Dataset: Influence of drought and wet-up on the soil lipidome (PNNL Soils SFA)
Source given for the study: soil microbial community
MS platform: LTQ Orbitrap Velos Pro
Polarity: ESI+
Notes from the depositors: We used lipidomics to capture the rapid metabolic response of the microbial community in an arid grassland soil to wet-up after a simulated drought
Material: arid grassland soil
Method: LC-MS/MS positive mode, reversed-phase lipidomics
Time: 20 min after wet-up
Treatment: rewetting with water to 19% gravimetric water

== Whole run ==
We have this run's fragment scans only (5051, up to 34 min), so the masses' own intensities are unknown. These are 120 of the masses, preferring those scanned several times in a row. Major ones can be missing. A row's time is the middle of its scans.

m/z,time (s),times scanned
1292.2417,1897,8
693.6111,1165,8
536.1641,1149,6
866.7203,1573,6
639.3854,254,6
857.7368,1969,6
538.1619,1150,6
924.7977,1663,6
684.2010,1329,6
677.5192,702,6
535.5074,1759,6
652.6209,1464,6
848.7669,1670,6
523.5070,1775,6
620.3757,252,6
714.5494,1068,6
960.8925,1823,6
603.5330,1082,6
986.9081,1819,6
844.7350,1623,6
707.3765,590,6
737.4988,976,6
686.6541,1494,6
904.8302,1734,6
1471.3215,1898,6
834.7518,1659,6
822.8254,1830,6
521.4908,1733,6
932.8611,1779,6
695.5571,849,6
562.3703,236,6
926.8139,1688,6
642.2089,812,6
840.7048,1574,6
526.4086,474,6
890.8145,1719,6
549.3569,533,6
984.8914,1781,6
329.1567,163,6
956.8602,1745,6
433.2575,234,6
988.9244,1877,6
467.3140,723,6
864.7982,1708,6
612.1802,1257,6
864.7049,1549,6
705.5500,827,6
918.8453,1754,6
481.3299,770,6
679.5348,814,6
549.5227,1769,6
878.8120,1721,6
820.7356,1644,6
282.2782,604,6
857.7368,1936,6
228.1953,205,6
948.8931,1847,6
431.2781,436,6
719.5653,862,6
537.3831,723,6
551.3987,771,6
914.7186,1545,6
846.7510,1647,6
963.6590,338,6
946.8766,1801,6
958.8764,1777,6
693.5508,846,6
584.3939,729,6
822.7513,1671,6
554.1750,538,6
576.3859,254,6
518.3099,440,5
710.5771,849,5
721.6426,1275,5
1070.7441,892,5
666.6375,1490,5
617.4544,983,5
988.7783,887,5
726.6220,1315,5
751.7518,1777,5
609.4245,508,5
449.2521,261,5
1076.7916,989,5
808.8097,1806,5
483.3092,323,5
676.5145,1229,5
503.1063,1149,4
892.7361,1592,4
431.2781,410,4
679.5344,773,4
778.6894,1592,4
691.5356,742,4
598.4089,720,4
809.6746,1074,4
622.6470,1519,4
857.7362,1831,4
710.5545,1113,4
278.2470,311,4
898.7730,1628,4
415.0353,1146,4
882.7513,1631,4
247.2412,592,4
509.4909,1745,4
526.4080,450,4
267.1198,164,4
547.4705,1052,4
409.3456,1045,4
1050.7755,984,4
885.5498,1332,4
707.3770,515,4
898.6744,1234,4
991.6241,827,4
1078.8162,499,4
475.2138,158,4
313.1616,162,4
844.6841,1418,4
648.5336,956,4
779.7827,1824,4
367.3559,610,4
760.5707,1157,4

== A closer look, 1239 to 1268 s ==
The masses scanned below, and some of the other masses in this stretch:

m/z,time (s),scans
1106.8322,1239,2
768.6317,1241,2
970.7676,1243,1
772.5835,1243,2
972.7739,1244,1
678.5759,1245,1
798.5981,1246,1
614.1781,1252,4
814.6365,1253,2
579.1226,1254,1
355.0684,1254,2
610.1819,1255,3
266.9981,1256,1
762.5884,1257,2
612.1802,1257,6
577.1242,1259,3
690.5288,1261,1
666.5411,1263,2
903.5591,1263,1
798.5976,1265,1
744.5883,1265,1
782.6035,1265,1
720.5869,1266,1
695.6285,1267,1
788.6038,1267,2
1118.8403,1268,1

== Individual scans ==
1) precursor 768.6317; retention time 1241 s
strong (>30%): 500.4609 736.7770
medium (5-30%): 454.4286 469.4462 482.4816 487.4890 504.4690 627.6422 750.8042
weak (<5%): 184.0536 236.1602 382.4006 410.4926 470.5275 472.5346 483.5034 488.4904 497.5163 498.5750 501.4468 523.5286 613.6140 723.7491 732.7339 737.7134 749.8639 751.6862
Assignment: Ion formula probably C45H86NO8+. A better scan would help confirm this.

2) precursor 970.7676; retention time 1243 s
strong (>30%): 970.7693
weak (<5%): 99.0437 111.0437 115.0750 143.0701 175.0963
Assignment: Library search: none. Formula: undetermined. Fragments with one fitting formula: 143.0701 C7H11O3+, 115.0750 C6H11O2+, 111.0437 C6H7O2+, 99.0437 C5H7O2+.

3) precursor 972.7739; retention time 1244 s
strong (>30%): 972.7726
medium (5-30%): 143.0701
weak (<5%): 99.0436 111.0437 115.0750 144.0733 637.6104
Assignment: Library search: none. Formula: undetermined. Fragments with one fitting formula: 143.0701 C7H11O3+, 115.0750 C6H11O2+, 111.0437 C6H7O2+, 99.0436 C5H7O2+.

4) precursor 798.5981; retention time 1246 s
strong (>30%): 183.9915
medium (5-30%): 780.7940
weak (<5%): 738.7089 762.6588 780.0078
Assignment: Ion formula probably C45H85NO8P+.
Assigned peaks: 183.9915 C7H5O4P+•

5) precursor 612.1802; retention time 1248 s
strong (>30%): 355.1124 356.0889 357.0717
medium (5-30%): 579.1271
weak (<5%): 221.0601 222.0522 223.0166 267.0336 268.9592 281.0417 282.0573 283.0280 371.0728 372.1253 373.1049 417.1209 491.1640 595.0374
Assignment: Likely siloxane background ion. A better scan would help confirm this.

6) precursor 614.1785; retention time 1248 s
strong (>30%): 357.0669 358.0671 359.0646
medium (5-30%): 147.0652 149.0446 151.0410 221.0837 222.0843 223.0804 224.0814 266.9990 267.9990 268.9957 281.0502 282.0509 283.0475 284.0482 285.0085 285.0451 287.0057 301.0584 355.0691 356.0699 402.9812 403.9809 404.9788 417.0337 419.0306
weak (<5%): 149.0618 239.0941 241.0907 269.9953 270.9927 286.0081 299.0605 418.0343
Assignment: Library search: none. Tentative formulas, best first: C29H32N3O10S+, score 0.12.

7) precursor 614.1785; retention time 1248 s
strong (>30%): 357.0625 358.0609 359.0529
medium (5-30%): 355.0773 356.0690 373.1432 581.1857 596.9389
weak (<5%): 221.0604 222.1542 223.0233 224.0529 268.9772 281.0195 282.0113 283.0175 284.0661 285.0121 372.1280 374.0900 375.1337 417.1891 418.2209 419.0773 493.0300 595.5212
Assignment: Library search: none. Tentative formulas, best first: C29H32N3O10S+, score 0.09.

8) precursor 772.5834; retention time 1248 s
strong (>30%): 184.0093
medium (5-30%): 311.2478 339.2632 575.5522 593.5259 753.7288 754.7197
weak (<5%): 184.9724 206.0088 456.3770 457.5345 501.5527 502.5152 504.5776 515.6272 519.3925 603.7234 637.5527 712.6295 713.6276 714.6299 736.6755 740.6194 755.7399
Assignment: Ion formula probably C43H83NO8P+. A better scan would help confirm this.

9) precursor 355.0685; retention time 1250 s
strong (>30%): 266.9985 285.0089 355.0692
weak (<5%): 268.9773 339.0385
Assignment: Likely siloxane background ion.

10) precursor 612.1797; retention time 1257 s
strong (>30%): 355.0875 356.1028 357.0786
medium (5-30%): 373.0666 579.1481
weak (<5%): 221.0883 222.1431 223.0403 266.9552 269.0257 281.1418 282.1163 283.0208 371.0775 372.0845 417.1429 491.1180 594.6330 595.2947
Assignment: Likely siloxane background ion. A better scan would help confirm this.

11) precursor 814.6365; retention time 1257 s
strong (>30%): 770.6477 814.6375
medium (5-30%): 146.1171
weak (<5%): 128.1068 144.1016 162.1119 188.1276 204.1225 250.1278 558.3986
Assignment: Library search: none. Formula: undetermined. Precursor loses CO2 to 770.6477. Fragments with one fitting formula: 146.1171 C7H16NO2+.

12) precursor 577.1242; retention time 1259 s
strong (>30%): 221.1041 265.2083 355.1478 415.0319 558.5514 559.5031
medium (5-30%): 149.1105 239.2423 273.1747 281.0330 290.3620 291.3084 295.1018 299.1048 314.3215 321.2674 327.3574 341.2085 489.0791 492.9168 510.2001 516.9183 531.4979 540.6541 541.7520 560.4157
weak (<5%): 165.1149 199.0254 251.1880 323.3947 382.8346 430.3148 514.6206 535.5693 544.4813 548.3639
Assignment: Likely siloxane background ion. A better scan would help confirm this.

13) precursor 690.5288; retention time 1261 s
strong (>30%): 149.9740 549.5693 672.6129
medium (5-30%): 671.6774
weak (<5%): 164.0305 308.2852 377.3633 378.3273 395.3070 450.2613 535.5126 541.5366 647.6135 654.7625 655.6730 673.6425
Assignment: Likely inorganic or metal-containing ion.

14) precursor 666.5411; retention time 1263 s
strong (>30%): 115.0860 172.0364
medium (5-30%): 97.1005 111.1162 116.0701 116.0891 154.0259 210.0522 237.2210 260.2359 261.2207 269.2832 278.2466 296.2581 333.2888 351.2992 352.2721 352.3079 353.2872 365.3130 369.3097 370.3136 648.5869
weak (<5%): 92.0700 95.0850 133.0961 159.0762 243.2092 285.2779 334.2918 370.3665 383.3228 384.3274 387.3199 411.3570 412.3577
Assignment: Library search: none. Formula: undetermined. Fragments with one fitting formula: 116.0701 C5H10NO2+, 115.0860 C5H11N2O+, 111.1162 C8H15+, 97.1005 C7H13+.

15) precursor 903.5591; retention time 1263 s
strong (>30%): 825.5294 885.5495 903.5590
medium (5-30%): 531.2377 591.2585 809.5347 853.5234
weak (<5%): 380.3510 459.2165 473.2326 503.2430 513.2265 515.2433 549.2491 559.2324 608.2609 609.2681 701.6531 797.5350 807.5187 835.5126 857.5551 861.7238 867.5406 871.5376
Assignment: Ion C55H75N4O7+, likely [M+H]+ of C55H74N4O7; structure open. Class: Tetrapyrroles and derivatives.
Assigned peaks: 591.2585 C35H35N4O5+; 609.2681 C35H37N4O6+; 825.5294 C53H69N4O4+ (loss of C2H6O3); 853.5234 C54H69N4O5+; 885.5495 C55H73N4O6+ (loss of H2O); 903.5590 C55H75N4O7+ precursor

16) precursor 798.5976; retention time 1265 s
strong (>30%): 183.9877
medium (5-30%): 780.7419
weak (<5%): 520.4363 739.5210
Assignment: Ion formula probably C45H85NO8P+. A better scan would help confirm this.

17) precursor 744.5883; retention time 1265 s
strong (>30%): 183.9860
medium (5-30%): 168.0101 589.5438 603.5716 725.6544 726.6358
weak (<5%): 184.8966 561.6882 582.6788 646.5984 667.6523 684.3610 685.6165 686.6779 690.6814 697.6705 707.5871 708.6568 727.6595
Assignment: Ion formula probably C42H83NO7P+.

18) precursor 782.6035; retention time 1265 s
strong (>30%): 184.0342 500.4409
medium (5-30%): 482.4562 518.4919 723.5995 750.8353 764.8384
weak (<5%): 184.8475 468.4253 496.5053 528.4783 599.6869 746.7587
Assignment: Ion formula probably C45H85NO7P+. Much of the strong signal is not assigned to this ion.

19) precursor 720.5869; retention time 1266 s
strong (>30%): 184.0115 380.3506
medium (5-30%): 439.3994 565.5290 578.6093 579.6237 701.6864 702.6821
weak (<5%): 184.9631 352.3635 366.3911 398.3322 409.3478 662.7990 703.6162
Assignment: Ion formula probably C40H83NO7P+. A better scan would help confirm this.

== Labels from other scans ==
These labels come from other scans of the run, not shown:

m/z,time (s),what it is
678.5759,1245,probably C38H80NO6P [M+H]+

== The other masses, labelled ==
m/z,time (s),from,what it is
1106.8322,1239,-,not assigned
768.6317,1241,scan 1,tentatively C45H86NO8+
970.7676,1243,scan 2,not assigned
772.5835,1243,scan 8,tentatively C43H83NO8P+
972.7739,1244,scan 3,not assigned
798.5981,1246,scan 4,tentatively C45H85NO8P+
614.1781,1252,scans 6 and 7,not assigned
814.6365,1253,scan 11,not assigned
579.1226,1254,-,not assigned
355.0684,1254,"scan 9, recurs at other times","probably a siloxane background ion (perhaps background, or a peak's tail)"
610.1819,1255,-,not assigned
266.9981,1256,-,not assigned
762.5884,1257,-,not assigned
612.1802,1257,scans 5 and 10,probably a siloxane background ion
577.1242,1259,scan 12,probably a siloxane background ion
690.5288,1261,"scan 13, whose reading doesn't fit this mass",not assigned
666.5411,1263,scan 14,not assigned
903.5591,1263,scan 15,probably C55H74N4O7 [M+H]+
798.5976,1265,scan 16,tentatively C45H85NO8P+
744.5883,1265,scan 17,tentatively C42H83NO7P+
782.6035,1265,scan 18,tentatively C45H85NO7P+ (the spectrum may be mixed)
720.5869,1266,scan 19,tentatively C40H83NO7P+
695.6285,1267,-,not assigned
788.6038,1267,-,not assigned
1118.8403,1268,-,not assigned